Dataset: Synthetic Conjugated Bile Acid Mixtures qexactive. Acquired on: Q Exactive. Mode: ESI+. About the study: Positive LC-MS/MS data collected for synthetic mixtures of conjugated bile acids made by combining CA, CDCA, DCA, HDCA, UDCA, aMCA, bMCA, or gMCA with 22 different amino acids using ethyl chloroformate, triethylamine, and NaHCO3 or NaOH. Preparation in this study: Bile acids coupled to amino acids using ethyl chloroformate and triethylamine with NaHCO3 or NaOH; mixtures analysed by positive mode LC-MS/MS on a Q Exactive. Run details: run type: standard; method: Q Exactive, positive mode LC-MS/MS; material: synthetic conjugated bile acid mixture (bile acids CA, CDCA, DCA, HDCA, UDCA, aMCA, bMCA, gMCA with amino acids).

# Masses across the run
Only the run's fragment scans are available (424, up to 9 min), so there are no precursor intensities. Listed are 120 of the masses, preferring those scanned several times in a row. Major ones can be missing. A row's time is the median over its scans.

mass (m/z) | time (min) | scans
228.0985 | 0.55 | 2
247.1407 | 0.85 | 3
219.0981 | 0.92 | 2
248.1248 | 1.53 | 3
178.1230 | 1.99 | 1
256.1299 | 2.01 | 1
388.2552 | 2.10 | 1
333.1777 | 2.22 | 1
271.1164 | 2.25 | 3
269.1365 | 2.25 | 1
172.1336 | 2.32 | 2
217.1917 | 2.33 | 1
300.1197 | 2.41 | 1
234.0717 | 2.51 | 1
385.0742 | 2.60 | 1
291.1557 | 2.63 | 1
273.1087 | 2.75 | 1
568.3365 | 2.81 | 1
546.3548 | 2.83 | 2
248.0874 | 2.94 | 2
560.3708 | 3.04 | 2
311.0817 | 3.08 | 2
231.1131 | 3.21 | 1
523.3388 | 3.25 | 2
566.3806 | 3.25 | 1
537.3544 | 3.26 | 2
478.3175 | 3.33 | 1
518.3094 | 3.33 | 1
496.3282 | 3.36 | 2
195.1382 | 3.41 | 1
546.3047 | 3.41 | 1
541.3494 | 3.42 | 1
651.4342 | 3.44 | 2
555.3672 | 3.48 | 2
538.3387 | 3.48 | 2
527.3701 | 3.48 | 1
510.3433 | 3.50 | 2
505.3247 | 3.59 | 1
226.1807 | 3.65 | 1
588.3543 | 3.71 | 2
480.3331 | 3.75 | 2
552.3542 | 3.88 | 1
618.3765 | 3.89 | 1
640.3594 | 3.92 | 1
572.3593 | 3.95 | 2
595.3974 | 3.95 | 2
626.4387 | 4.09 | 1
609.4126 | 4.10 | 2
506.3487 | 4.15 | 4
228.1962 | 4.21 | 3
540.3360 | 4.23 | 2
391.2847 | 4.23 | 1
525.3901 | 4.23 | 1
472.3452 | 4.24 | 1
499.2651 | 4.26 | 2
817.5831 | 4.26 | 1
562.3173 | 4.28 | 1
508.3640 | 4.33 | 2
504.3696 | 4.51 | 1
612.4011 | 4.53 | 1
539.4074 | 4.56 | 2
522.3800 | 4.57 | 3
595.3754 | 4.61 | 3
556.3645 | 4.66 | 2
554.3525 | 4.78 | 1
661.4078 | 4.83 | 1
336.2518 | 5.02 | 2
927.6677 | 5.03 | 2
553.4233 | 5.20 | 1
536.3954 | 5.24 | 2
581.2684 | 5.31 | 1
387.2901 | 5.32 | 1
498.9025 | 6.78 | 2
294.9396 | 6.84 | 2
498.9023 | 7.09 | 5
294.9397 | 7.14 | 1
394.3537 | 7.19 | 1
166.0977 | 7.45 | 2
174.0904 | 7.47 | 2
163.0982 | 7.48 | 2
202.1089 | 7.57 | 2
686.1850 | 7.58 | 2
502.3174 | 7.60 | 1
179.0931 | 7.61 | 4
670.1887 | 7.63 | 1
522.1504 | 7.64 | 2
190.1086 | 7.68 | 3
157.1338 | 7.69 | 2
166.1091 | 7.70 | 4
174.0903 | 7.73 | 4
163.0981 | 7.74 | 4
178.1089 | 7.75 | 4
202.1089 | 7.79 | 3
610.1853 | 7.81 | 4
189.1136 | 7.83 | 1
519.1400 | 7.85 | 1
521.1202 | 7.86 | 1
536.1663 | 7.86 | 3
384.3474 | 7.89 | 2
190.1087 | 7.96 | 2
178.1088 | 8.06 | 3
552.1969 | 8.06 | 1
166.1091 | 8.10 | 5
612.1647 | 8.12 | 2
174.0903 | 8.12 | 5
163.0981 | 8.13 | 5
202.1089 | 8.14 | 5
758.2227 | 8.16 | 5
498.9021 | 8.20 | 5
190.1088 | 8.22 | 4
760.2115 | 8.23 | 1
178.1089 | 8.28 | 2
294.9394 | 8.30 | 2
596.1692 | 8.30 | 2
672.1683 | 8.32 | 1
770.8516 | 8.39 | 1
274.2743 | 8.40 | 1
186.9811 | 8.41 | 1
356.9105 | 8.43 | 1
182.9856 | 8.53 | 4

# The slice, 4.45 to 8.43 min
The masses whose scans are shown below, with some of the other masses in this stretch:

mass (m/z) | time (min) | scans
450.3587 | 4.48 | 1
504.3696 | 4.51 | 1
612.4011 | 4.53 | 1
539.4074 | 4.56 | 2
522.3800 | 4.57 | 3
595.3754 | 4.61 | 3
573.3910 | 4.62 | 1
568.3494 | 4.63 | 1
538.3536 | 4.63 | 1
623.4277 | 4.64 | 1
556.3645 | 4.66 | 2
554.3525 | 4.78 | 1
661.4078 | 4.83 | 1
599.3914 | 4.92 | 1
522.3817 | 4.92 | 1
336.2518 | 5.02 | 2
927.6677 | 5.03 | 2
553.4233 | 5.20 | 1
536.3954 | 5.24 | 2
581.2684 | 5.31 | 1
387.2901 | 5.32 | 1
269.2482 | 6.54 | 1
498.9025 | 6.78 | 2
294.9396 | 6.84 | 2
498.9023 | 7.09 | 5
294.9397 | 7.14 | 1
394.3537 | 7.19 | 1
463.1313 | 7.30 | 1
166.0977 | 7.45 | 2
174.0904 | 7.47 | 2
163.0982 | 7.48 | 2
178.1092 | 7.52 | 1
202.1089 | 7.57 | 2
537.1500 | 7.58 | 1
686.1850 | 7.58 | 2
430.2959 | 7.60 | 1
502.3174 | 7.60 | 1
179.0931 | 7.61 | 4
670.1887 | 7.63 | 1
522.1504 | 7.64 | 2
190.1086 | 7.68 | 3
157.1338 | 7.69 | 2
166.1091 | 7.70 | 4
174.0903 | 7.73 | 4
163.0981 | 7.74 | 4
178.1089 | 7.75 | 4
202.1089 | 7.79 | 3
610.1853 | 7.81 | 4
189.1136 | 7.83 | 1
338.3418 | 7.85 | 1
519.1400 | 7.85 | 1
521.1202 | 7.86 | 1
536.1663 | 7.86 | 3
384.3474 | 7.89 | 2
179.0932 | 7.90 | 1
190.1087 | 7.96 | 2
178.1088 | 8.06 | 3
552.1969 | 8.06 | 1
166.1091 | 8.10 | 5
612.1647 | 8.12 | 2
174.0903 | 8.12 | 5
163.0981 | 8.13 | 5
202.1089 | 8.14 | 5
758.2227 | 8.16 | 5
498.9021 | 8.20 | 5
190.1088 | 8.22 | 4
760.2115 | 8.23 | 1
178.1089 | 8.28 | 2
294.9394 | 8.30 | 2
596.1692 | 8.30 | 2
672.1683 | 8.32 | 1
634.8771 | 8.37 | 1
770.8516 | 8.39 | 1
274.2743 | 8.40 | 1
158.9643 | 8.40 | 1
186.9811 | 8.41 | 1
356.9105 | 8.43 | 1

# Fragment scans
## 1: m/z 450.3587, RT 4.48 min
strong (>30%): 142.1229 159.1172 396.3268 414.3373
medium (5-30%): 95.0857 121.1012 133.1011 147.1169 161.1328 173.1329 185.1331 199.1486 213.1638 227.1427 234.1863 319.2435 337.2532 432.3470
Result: Composition C27H48NO4+; not identified further. (p = 1.00).
Assigned peaks:
- 432.3470: C27H46NO3+ loss of H2O
- 414.3373: C27H44NO2+ loss of 2 H2O
- 396.3268: C27H42NO+ loss of 3 H2O
- 337.2532: C24H33O+
- 319.2435: C24H31+
- 234.1863: C15H24NO+
- 227.1427: C16H19O+
- 213.1638: C16H21+
- 199.1486: C15H19+
- 185.1331: C14H17+
- 173.1329: C13H17+
- 161.1328: C12H17+
- 159.1172: C12H15+
- 147.1169: C11H15+
- 142.1229: C8H16NO+
- 133.1011: C10H13+
- 121.1012: C9H13+
- 95.0857: C7H11+

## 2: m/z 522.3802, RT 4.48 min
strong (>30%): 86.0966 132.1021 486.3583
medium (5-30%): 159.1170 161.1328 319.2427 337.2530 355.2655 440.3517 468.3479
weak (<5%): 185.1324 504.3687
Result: Ion C30H52NO6+, likely [M+H]+ of C30H51NO6; structure open. (p = 0.93).
Candidates for C30H51NO6 [M+H]+, with the chance of each:
- CC(C)CC(NC(=O)CCC(C)C1CCC2C3C(O)C(O)C4CC(O)CCC4(C)C3CCC12C)C(=O)O (in silico) (0.20)
- Ile/Leu-gMCA, CCC(C)C(NC(=O)CCC(C)C1CCC2C3C(O)C(O)C4CC(O)CCC4(C)C3CCC12C)C(=O)O (in silico) (0.03)
- none of these (0.77)
Assigned peaks:
- 504.3687: C30H50NO5+ loss of H2O
- 486.3583: C30H48NO4+ loss of 2 H2O
- 468.3479: C30H46NO3+ loss of 3 H2O
- 440.3517: C29H46NO2+
- 185.1324: C14H17+
- 161.1328: C12H17+
- 159.1170: C12H15+
- 132.1021: C6H14NO2+
- 86.0966: C5H12N+

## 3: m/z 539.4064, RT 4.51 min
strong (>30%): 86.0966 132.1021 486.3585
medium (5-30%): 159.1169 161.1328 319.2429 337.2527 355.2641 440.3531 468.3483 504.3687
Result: Elutes with scan 2, and together they fit one molecule, C30H51NO6, as [M+H]+ there and [M+NH4]+ here. [M+NH4]+ of C30H51NO6; probably Leucocholic acid, CC(C)CC(NC(=O)CCC(C)C1CCC2C3C(O)CC4CC(O)CCC4(C)C3CC(O)C12C)C(=O)O or a near isomer. (p = 0.80).
Assigned peaks:
- 504.3687: C30H50NO5+ loss of H2O + NH3
- 486.3585: C30H48NO4+ loss of 2 H2O + NH3
- 468.3483: C30H46NO3+
- 440.3531: C29H46NO2+
- 161.1328: C12H17+
- 159.1169: C12H15+
- 132.1021: C6H14NO2+
- 86.0966: C5H12N+

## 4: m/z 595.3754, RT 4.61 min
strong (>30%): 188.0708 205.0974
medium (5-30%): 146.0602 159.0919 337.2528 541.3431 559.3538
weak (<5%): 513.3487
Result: Ion C35H51N2O6+, likely [M+H]+ of C35H50N2O6; structure open. (p = 1.00).
Assigned peaks:
- 559.3538: C35H47N2O4+ loss of 2 H2O
- 541.3431: C35H45N2O3+ loss of 3 H2O
- 513.3487: C34H45N2O2+
- 337.2528: C24H33O+
- 205.0974: C11H13N2O2+
- 188.0708: C11H10NO2+
- 159.0919: C10H11N2+
- 146.0602: C9H8NO+

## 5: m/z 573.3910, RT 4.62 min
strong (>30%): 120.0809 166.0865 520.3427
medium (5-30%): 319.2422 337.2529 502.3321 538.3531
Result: Ion C33H53N2O6+, likely [M+NH4]+ of C33H49NO6; structure open. (p = 0.97).
Candidates for C33H49NO6 [M+NH4]+, with the chance of each:
- Phe-CA, CC(CCC(=O)NC(Cc1ccccc1)C(=O)O)C1CCC2C3C(O)CC4CC(O)CCC4(C)C3CC(O)C12C (0.20)
- Phe-gMCA, CC(CCC(=O)NC(Cc1ccccc1)C(=O)O)C1CCC2C3C(O)C(O)C4CC(O)CCC4(C)C3CCC12C (in silico) (0.16)
- none of these (0.64)
Assigned peaks:
- 538.3531: C33H48NO5+ loss of H2O + NH3
- 520.3427: C33H46NO4+ loss of 2 H2O + NH3
- 502.3321: C33H44NO3+
- 337.2529: C24H33O+
- 319.2422: C24H31+
- 166.0865: C9H12NO2+
- 120.0809: C8H10N+

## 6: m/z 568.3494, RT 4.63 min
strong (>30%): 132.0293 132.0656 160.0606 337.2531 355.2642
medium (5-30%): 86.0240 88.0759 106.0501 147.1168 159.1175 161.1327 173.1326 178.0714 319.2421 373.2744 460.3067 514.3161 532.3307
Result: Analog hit: Glu-aMCA | CC(CCC(=O)NC(CCC(=O)O)C(=O)O)C1CCC2C3C(O)C(O)C4CC(O)CCC4(C)C3CCC12C | [M+H]+ | delta +30.0106 | +CH2O. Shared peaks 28, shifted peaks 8. That gives C30H49NO9 ([M+H]+). The formula is firmer than the structure.
Assigned peaks:
- 514.3161: C30H44NO6+ loss of 3 H2O
- 373.2744: C24H37O3+
- 355.2642: C24H35O2+
- 178.0714: C6H12NO5+
- 173.1326: C13H17+
- 161.1327: C12H17+
- 160.0606: C6H10NO4+
- 159.1175: C12H15+
- 147.1168: C11H15+
- 132.0656: C5H10NO3+

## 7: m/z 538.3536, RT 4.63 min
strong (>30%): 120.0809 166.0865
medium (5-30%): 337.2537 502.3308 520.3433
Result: Comes out with scan 5, and together they fit one molecule, C33H49NO6, as [M+NH4]+ there and [M+H-H2O]+ here. Going by this scan only: Tentatively 7-oxophenylalaninolithocholic acid, CC(CCC(=O)NC(Cc1ccccc1)C(=O)O)C1CCC2C3C(=O)CC4CC(O)CCC4(C)C3CCC12C (C33H47NO5, [M+H]+). (p = 0.66).
Candidates for C33H47NO5 [M+H]+, with the chance of each:
- 7-oxophenylalaninolithocholic acid, CC(CCC(=O)NC(Cc1ccccc1)C(=O)O)C1CCC2C3C(=O)CC4CC(O)CCC4(C)C3CCC12C (0.66)
- none of these (0.34)
Assigned peaks:
- 520.3433: C33H46NO4+ loss of H2O
- 502.3308: C33H44NO3+ loss of 2 H2O
- 337.2537: C24H33O+
- 166.0865: C9H12NO2+
- 120.0809: C8H10N+

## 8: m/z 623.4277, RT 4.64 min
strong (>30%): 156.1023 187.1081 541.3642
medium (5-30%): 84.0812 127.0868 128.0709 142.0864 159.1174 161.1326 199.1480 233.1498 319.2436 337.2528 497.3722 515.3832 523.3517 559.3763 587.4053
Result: Tentative composition C34H59N2O8+. (p = 0.77).
Assigned peaks:
- 587.4053: C34H55N2O6+ loss of 2 H2O
- 559.3763: C32H51N2O6+
- 541.3642: C32H49N2O5+
- 515.3832: C31H51N2O4+
- 337.2528: C24H33O+
- 319.2436: C24H31+
- 233.1498: C10H21N2O4+
- 199.1480: C15H19+
- 187.1081: C8H15N2O3+
- 161.1326: C12H17+
- 159.1174: C12H15+
- 156.1023: C8H14NO2+
- 142.0864: C7H12NO2+
- 128.0709: C6H10NO2+
- 127.0868: C6H11N2O+
- 84.0812: C5H10N+

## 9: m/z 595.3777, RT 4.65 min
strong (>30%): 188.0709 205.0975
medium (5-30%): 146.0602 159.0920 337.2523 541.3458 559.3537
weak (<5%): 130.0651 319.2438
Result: Ion C35H51N2O6+, likely [M+H]+ of C35H50N2O6; structure open. (p = 1.00).
Assigned peaks:
- 559.3537: C35H47N2O4+ loss of 2 H2O
- 337.2523: C24H33O+
- 319.2438: C24H31+
- 205.0975: C11H13N2O2+
- 188.0709: C11H10NO2+
- 159.0920: C10H11N2+
- 146.0602: C9H8NO+
- 130.0651: C9H8N+

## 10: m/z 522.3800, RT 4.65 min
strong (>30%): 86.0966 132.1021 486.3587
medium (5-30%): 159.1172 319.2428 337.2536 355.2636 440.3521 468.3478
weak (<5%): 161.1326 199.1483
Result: Comes out with scan 3, and the two masses fit one molecule, C30H51NO6, as [M+NH4]+ there and [M+H]+ here. The ion is then C30H52NO6+.
Candidates for C30H51NO6 [M+H]+, with the chance of each:
- CC(C)CC(NC(=O)CCC(C)C1CCC2C3C(O)C(O)C4CC(O)CCC4(C)C3CCC12C)C(=O)O (in silico) (0.20)
- Ile/Leu-gMCA, CCC(C)C(NC(=O)CCC(C)C1CCC2C3C(O)C(O)C4CC(O)CCC4(C)C3CCC12C)C(=O)O (in silico) (0.03)
- none of these (0.77)
Assigned peaks:
- 486.3587: C30H48NO4+ loss of 2 H2O
- 468.3478: C30H46NO3+ loss of 3 H2O
- 440.3521: C29H46NO2+
- 199.1483: C15H19+
- 161.1326: C12H17+
- 159.1172: C12H15+
- 132.1021: C6H14NO2+
- 86.0966: C5H12N+

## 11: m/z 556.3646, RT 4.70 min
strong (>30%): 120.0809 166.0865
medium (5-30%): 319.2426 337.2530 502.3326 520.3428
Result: Appears at about the same time as scan 5, and the two masses fit one molecule, C33H49NO6, as [M+NH4]+ there and [M+H]+ here. Phe-CA, CC(CCC(=O)NC(Cc1ccccc1)C(=O)O)C1CCC2C3C(O)CC4CC(O)CCC4(C)C3CC(O)C12C or a close isomer (C33H49NO6, [M+H]+). (p = 0.94).
Assigned peaks:
- 520.3428: C33H46NO4+ loss of 2 H2O
- 502.3326: C33H44NO3+ loss of 3 H2O
- 337.2530: C24H33O+
- 319.2426: C24H31+
- 166.0865: C9H12NO2+
- 120.0809: C8H10N+

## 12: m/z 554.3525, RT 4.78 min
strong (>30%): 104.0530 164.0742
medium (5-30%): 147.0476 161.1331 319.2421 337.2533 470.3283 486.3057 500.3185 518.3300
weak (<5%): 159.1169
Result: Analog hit: Met-bMCA | CSCCC(NC(=O)CCC(C)C1CCC2C3C(O)C(O)C4CC(O)CCC4(C)C3CCC12C)C(=O)O | [M+H]+ | delta +14.0157 | +CH2. 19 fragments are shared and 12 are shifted. That gives C30H51NO6S ([M+H]+). Likely change: one more CH2 (methylated form or homolog).
Assigned peaks:
- 518.3300: C30H48NO4S+ loss of 2 H2O
- 500.3185: C30H46NO3S+ loss of 3 H2O
- 486.3057: C29H44NO3S+
- 470.3283: C29H44NO4+
- 164.0742: C6H14NO2S+
- 161.1331: C12H17+
- 159.1169: C12H15+
- 147.0476: C6H11O2S+
- 104.0530: C4H10NS+

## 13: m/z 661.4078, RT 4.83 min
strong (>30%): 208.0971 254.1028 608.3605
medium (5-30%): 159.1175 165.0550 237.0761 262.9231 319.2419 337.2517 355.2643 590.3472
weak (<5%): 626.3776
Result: Fragments with one fitting formula: 159.1175 C12H15+. Tentative formulas, best first: C36H57N2O9+ 0.29. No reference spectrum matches.

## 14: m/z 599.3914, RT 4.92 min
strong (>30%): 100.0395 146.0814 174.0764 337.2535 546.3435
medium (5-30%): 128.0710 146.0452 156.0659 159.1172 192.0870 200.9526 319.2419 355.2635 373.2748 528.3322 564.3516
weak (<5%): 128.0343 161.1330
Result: Ion C31H55N2O9+, likely [M+NH4]+ of C31H51NO9; structure open. (p = 0.96).
Assigned peaks:
- 564.3516: C31H50NO8+ loss of H2O + NH3
- 546.3435: C31H48NO7+ loss of 2 H2O + NH3
- 528.3322: C31H46NO6+
- 373.2748: C24H37O3+
- 319.2419: C24H31+
- 192.0870: C7H14NO5+
- 174.0764: C7H12NO4+
- 161.1330: C12H17+
- 159.1172: C12H15+
- 156.0659: C7H10NO3+
- 146.0814: C6H12NO3+
- 146.0452: C5H8NO4+
- 128.0710: C6H10NO2+
- 128.0343: C5H6NO3+
- 100.0395: C4H6NO2+

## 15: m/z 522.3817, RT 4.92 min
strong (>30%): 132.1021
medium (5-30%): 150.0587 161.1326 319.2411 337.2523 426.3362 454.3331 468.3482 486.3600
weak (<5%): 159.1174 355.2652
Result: Ion C30H52NO6+, likely [M+H]+ of C30H51NO6; structure open. (p = 0.98).
Candidates for C30H51NO6 [M+H]+, with the chance of each:
- COC(=O)C(NC(=O)CCC(C)C1CCC2C3C(O)C(O)C4CC(O)CCC4(C)C3CCC12C)C(C)C (in silico) (0.19)
- none of these (0.81)
Assigned peaks:
- 486.3600: C30H48NO4+ loss of 2 H2O
- 468.3482: C30H46NO3+ loss of 3 H2O
- 454.3331: C29H44NO3+
- 426.3362: C28H44NO2+
- 161.1326: C12H17+
- 159.1174: C12H15+
- 132.1021: C6H14NO2+

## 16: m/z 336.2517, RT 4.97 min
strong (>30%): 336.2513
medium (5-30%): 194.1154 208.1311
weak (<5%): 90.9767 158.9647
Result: Composition C18H35NNaO3+; not identified further. (p = 0.92).
Candidates for C18H35NO3 [M+Na]+, with the chance of each:
- 9-(nonanoylamino)nonanoic Acid, CCCCCCCCC(=O)NCCCCCCCCC(=O)O (0.07)
- N-palmitoylglycine, CCCCCCCCCCCCCCCC(=O)NCC(=O)O (0.04)
- GABA-C14:0, CCCCCCCCCCCCCC(=O)NCCCC(=O)O (0.04)
- none of these (0.85)
Assigned peaks:
- 336.2513: C18H35NNaO3+ (precursor)
- 208.1311: C10H19NNaO2+
- 194.1154: C9H17NNaO2+

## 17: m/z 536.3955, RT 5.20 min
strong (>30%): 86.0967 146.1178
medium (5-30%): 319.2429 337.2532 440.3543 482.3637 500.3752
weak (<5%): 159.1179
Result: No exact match. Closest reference: Ile/Leu-gMCA, CCC(C)C(NC(=O)CCC(C)C1CCC2C3C(O)C(O)C4CC(O)CCC4(C)C3CCC12C)C(=O)O ([M+H]+ 522.3789), shifted by +14.0157 (+CH2). (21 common, 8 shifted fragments) Ion C31H54NO6+, neutral C31H53NO6. Probably one more CH2 (methylated form or homolog); the site is not known.
Assigned peaks:
- 500.3752: C31H50NO4+ loss of 2 H2O
- 482.3637: C31H48NO3+ loss of 3 H2O
- 440.3543: C29H46NO2+
- 159.1179: C12H15+
- 146.1178: C7H16NO2+
- 86.0967: C5H12N+

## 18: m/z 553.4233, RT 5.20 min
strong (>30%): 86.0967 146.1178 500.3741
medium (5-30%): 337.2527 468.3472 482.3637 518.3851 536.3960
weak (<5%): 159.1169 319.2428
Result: Appears at about the same time as scan 17, and the two masses fit one molecule, C31H53NO6, as [M+H]+ there and [M+NH4]+ here. That would make the ion C31H57N2O6+.
Candidates for C31H53NO6 [M+NH4]+, with the chance of each:
- COC(=O)C(CC(C)C)NC(=O)CCC(C)C1CCC2C3C(O)C(O)C4CC(O)CCC4(C)C3CCC12C (in silico) (0.10)
- CCC(C)C(NC(=O)CCC(C)C1CCC2C3C(O)C(O)C4CC(O)CCC4(C)C3CCC12C)C(=O)OC (in silico) (0.07)
- none of these (0.83)
Assigned peaks:
- 536.3960: C31H54NO6+ loss of NH3
- 518.3851: C31H52NO5+ loss of H2O + NH3
- 500.3741: C31H50NO4+ loss of 2 H2O + NH3
- 482.3637: C31H48NO3+
- 468.3472: C30H46NO3+
- 159.1169: C12H15+
- 146.1178: C7H16NO2+
- 86.0967: C5H12N+

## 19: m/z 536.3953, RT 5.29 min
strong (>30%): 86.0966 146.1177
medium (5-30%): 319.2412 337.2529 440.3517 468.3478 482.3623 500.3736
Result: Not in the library, but it fragments like Ile/Leu-gMCA (CCC(C)C(NC(=O)CCC(C)C1CCC2C3C(O)C(O)C4CC(O)CCC4(C)C3CCC12C)C(=O)O) offset by +14.0157 = +CH2. 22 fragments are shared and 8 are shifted. So [M+H]+ of C31H53NO6. Reads as one more CH2 (methylated form or homolog).
Assigned peaks:
- 500.3736: C31H50NO4+ loss of 2 H2O
- 482.3623: C31H48NO3+ loss of 3 H2O
- 468.3478: C30H46NO3+
- 440.3517: C29H46NO2+
- 146.1177: C7H16NO2+
- 86.0966: C5H12N+

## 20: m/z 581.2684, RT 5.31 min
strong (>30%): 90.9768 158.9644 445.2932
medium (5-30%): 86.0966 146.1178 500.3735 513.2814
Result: Fragments with one fitting formula: 146.1178 C7H16NO2+, 86.0966 C5H12N+. Formula: undetermined. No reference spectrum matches.

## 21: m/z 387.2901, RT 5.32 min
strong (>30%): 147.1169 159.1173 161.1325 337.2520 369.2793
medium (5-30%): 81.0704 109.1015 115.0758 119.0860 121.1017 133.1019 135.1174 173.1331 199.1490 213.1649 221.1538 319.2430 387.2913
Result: Composition C25H39O3+; not identified further. (p = 1.00).
Assigned peaks:
- 387.2913: C25H39O3+ (precursor)
- 369.2793: C25H37O2+ loss of H2O
- 337.2520: C24H33O+
- 319.2430: C24H31+
- 221.1538: C14H21O2+
- 213.1649: C16H21+
- 199.1490: C15H19+
- 173.1331: C13H17+
- 161.1325: C12H17+
- 159.1173: C12H15+
- 147.1169: C11H15+
- 135.1174: C10H15+
- 133.1019: C10H13+
- 121.1017: C9H13+
- 119.0860: C9H11+
- 115.0758: C6H11O2+
- 109.1015: C8H13+
- 81.0704: C6H9+

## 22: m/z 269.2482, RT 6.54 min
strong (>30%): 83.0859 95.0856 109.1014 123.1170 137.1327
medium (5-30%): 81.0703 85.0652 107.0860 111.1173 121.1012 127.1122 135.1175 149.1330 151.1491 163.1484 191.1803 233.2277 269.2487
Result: Ion C17H33O2+, likely [M+H]+ of C17H32O2; structure open. (p = 0.83).
Assigned peaks:
- 269.2487: C17H33O2+ (precursor)
- 233.2277: C17H29+ loss of 2 H2O
- 191.1803: C14H23+
- 151.1491: C11H19+
- 137.1327: C10H17+
- 135.1175: C10H15+
- 127.1122: C8H15O+
- 123.1170: C9H15+
- 121.1012: C9H13+
- 111.1173: C8H15+
- 109.1014: C8H13+
- 107.0860: C8H11+
- 95.0856: C7H11+
- 85.0652: C5H9O+
- 83.0859: C6H11+
- 81.0703: C6H9+

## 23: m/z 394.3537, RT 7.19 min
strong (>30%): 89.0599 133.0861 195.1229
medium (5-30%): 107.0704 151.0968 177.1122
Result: Ion C21H48NO5+, likely [M+NH4]+ of C21H44O5; structure open. (p = 0.98).
Candidates for C21H44O5 [M+NH4]+, with the chance of each:
- 2-[2-[2-(2-tridecoxyethoxy)ethoxy]ethoxy]ethanol, CCCCCCCCCCCCCOCCOCCOCCOCCO (0.13)
- 2-[2-[2-(2-tridecan-7-yloxyethoxy)ethoxy]ethoxy]ethanol, CCCCCCC(CCCCCC)OCCOCCOCCOCCO (0.06)
- CCCCCCCCCCCC(C)OCCOCCOCCOCCO (in silico) (0.04)
- none of these (0.77)
Assigned peaks:
- 195.1229: C8H19O5+
- 151.0968: C6H15O4+
- 107.0704: C4H11O3+

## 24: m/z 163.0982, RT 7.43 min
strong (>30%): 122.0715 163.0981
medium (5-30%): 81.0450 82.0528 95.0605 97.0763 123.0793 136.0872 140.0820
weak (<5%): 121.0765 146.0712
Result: Composition C8H11N4+; not identified further. (p = 1.00).
Assigned peaks:
- 163.0981: C8H11N4+ (precursor)
- 146.0712: C8H8N3+ loss of NH3
- 136.0872: C7H10N3+ loss of HCN
- 123.0793: C6H9N3+•
- 122.0715: C6H8N3+ loss of C2H3N
- 121.0765: C7H9N2+ loss of CH2N2
- 97.0763: C5H9N2+ loss of C3H2N2
- 95.0605: C5H7N2+ loss of C3H4N2
- 81.0450: C4H5N2+ loss of C4H6N2

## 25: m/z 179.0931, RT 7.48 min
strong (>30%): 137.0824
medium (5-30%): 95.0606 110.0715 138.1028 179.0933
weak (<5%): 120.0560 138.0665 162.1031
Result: Composition C8H11N4O+; not identified further. (p = 1.00).
Assigned peaks:
- 179.0933: C8H11N4O+ (precursor)
- 138.0665: C6H8N3O+ loss of C2H3N
- 137.0824: C6H9N4+ loss of C2H2O
- 120.0560: C6H6N3+ loss of C2H5NO
- 110.0715: C5H8N3+ loss of C3H3NO
- 95.0606: C5H7N2+ loss of C3H4N2O

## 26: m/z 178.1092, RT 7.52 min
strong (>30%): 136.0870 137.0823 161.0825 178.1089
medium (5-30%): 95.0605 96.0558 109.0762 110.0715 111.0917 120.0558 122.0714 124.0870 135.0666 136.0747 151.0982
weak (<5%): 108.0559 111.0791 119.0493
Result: Composition C8H12N5+; not identified further. (p = 1.00).
Assigned peaks:
- 178.1089: C8H12N5+ (precursor)
- 161.0825: C8H9N4+ loss of NH3
- 151.0982: C7H11N4+ loss of HCN
- 137.0823: C6H9N4+ loss of C2H3N
- 136.0870: C7H10N3+ loss of CH2N2
- 135.0666: C6H7N4+ loss of C2H5N
- 124.0870: C6H10N3+ loss of C2H2N2
- 122.0714: C6H8N3+ loss of C2H4N2
- 120.0558: C6H6N3+ loss of C2H6N2
- 111.0917: C6H11N2+ loss of C2HN3
- 110.0715: C5H8N3+ loss of C3H4N2
- 109.0762: C6H9N2+ loss of C2H3N3
- 108.0559: C5H6N3+ loss of C3H6N2
- 96.0558: C4H6N3+ loss of C4H6N2
- 95.0605: C5H7N2+ loss of C3H5N3

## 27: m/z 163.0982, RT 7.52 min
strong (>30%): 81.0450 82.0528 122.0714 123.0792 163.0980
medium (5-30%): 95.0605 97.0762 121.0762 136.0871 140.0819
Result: Composition C8H11N4+; not identified further. (p = 1.00).
Assigned peaks:
- 163.0980: C8H11N4+ (precursor)
- 136.0871: C7H10N3+ loss of HCN
- 123.0792: C6H9N3+•
- 122.0714: C6H8N3+ loss of C2H3N
- 121.0762: C7H9N2+ loss of CH2N2
- 97.0762: C5H9N2+ loss of C3H2N2
- 95.0605: C5H7N2+ loss of C3H4N2
- 81.0450: C4H5N2+ loss of C4H6N2

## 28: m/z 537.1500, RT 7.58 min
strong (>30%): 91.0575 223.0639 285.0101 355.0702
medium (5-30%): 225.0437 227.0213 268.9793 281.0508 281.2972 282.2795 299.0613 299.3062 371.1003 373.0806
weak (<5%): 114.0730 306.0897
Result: Reads as siloxane background ion. (p = 0.95)

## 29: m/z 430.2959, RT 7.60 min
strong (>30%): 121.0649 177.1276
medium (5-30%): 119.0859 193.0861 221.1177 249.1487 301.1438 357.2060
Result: Ion C26H40NO4+, likely [M+NH4]+ of C26H36O4; structure open. (p = 0.99).
Assigned peaks:
- 357.2060: C22H29O4+ loss of C4H11N
- 301.1438: C18H21O4+
- 249.1487: C15H21O3+
- 221.1177: C13H17O3+
- 193.0861: C11H13O3+
- 177.1276: C12H17O+
- 121.0649: C8H9O+
- 119.0859: C9H11+

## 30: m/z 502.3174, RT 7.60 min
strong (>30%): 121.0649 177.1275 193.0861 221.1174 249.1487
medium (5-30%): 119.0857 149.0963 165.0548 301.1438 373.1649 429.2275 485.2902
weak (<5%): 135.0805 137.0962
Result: Ion C29H44NO6+, likely [M+NH4]+ of C29H40O6; structure open. (p = 0.96).
Assigned peaks:
- 485.2902: C29H41O6+ loss of NH3
- 429.2275: C25H33O6+ loss of C4H11N
- 373.1649: C21H25O6+
- 301.1438: C18H21O4+
- 249.1487: C15H21O3+
- 221.1174: C13H17O3+
- 193.0861: C11H13O3+
- 177.1275: C12H17O+
- 165.0548: C9H9O3+
- 149.0963: C10H13O+
- 137.0962: C9H13O+
- 135.0805: C9H11O+
- 121.0649: C8H9O+
- 119.0857: C9H11+

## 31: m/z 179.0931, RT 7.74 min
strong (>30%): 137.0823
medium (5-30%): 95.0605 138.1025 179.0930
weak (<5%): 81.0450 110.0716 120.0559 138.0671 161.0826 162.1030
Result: Composition C8H11N4O+; not identified further. (p = 0.96).
Assigned peaks:
- 179.0930: C8H11N4O+ (precursor)
- 161.0826: C8H9N4+ loss of H2O
- 138.0671: C6H8N3O+ loss of C2H3N
- 137.0823: C6H9N4+ loss of C2H2O
- 120.0559: C6H6N3+ loss of C2H5NO
- 110.0716: C5H8N3+ loss of C3H3NO
- 95.0605: C5H7N2+ loss of C3H4N2O
- 81.0450: C4H5N2+ loss of C4H6N2O

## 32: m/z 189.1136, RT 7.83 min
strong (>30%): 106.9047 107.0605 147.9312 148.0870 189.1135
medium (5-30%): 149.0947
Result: Composition C10H13N4+; not identified further. (p = 0.98).
Assigned peaks:
- 189.1135: C10H13N4+ (precursor)
- 148.0870: C8H10N3+ loss of C2H3N
- 107.0605: C6H7N2+ loss of C4H6N2

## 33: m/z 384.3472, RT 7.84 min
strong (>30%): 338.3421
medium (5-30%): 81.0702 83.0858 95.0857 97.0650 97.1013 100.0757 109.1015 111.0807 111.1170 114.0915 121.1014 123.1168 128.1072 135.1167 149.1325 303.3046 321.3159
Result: Ion C23H46NO3+, likely [M+H]+ of C23H45NO3; structure open. (p = 0.98).
Candidates for C23H45NO3 [M+H]+, with the chance of each:
- 23-amino-23-oxotricosanoic acid, NC(=O)CCCCCCCCCCCCCCCCCCCCCC(=O)O (0.14)
- none of these (0.86)
Assigned peaks:
- 338.3421: C22H44NO+ loss of CH2O2
- 321.3159: C22H41O+ loss of CH5NO2
- 303.3046: C22H39+
- 149.1325: C11H17+
- 135.1167: C10H15+
- 128.1072: C7H14NO+
- 123.1168: C9H15+
- 121.1014: C9H13+
- 114.0915: C6H12NO+
- 111.1170: C8H15+
- 111.0807: C7H11O+
- 109.1015: C8H13+
- 100.0757: C5H10NO+
- 97.1013: C7H13+
- 97.0650: C6H9O+
- 95.0857: C7H11+
- 83.0858: C6H11+
- 81.0702: C6H9+

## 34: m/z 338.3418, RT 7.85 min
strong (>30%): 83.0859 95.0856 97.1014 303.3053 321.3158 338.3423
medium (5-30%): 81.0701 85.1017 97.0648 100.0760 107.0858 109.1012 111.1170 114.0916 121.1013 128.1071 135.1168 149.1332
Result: Composition C22H44NO+; not identified further. (p = 1.00).
Assigned peaks:
- 338.3423: C22H44NO+ (precursor)
- 321.3158: C22H41O+ loss of NH3
- 303.3053: C22H39+ loss of H2O + NH3
- 149.1332: C11H17+
- 135.1168: C10H15+
- 128.1071: C7H14NO+
- 121.1013: C9H13+
- 114.0916: C6H12NO+
- 111.1170: C8H15+
- 109.1012: C8H13+
- 107.0858: C8H11+
- 100.0760: C5H10NO+
- 97.1014: C7H13+
- 97.0648: C6H9O+
- 95.0856: C7H11+
- 85.1017: C6H13+
- 83.0859: C6H11+
- 81.0701: C6H9+

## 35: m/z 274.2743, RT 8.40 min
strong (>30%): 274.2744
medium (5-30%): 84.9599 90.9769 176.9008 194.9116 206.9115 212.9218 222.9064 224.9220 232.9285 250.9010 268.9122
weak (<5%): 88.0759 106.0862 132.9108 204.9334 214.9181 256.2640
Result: Reads as inorganic or metal-containing ion. (p = 0.80)

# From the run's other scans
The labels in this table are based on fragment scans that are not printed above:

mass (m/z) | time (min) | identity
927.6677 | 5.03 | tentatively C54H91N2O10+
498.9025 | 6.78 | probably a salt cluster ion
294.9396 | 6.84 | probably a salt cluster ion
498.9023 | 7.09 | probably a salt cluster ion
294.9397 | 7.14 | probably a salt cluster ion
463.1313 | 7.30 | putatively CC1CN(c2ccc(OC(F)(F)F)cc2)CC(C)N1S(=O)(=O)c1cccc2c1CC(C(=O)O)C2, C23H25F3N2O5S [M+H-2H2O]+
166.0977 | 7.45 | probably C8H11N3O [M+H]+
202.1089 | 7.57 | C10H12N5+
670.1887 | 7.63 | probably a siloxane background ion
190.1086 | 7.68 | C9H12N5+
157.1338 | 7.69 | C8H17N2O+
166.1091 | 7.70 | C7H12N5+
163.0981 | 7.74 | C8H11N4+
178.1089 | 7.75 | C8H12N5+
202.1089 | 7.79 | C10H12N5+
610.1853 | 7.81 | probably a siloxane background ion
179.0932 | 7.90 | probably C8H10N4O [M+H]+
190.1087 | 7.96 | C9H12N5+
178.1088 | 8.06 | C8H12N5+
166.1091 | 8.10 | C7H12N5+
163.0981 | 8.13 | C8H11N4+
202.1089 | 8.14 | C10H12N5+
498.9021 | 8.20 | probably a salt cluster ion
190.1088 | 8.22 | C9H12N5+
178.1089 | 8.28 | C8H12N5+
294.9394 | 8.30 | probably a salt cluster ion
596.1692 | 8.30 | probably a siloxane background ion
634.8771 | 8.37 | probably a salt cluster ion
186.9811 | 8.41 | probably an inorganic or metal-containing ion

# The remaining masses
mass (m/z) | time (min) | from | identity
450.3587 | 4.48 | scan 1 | C27H48NO4+
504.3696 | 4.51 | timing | probably [M+H-H2O]+ of the molecule that gives 539.4074 (likely Leucocholic acid or an isomer)
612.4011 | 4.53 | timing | probably [M+NH4]+ of the molecule that gives 595.3754 (C35H50N2O6)
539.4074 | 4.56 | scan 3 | likely Leucocholic acid or an isomer, C30H51NO6 [M+NH4]+
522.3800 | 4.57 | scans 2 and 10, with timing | probably [M+H]+ of the molecule that gives 539.4074 (likely Leucocholic acid or an isomer)
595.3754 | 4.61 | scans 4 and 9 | probably C35H50N2O6 [M+H]+
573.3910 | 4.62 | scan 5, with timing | probably [M+NH4]+ of the molecule that gives 556.3645 (Phe-CA or an isomer)
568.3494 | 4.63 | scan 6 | probably C30H49NO9 [M+H]+
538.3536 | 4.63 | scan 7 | tentatively 7-oxophenylalaninolithocholic acid, C33H47NO5 [M+H]+
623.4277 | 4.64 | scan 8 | tentatively C34H59N2O8+
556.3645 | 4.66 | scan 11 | Phe-CA or an isomer, C33H49NO6 [M+H]+
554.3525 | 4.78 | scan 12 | probably C30H51NO6S [M+H]+
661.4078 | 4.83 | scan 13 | unknown
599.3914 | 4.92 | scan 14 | probably C31H51NO9 [M+NH4]+
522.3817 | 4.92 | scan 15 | probably C30H51NO6 [M+H]+
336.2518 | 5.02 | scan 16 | C18H35NNaO3+
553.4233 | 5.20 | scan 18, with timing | probably [M+NH4]+ of the molecule that gives 536.3954 (C31H53NO6)
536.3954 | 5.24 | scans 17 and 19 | probably C31H53NO6 [M+H]+
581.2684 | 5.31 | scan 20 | unknown
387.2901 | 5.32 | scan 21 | C25H39O3+
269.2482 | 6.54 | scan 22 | probably C17H32O2 [M+H]+
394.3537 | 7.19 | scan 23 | probably C21H44O5 [M+NH4]+
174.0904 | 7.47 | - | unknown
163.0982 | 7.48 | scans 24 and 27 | C8H11N4+
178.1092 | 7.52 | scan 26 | C8H12N5+
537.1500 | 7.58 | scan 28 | probably a siloxane background ion
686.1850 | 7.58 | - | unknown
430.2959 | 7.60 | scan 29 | probably C26H36O4 [M+NH4]+
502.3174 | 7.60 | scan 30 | probably C29H40O6 [M+NH4]+
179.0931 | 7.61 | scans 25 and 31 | C8H11N4O+
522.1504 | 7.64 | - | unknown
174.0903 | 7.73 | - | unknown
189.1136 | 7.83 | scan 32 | C10H13N4+
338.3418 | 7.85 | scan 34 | C22H44NO+
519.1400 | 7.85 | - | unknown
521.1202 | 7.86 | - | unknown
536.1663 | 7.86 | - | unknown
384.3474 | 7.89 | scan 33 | probably C23H45NO3 [M+H]+
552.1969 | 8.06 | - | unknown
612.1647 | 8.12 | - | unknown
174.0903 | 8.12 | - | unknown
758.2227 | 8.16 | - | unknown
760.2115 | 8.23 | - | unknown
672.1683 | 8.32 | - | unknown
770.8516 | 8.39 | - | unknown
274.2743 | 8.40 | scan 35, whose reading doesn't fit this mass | unknown
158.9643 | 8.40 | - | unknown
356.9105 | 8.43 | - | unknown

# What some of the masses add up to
- At 4.56 min, 3 masses probably come from one molecule, likely Leucocholic acid or an isomer (C30H51NO6): 539.4074 [M+NH4]+, 522.3800 [M+H]+ and 504.3696 [M+H-H2O]+.
- At 4.61 min, 2 masses probably come from one molecule, C35H50N2O6: 595.3754 [M+H]+ and 612.4011 [M+NH4]+.
- At 4.66 min, 2 masses probably come from one molecule, Phe-CA or an isomer (C33H49NO6): 556.3645 [M+H]+ and 573.3910 [M+NH4]+.
- At 5.24 min, 2 masses probably come from one molecule, C31H53NO6: 536.3954 [M+H]+ and 553.4233 [M+NH4]+.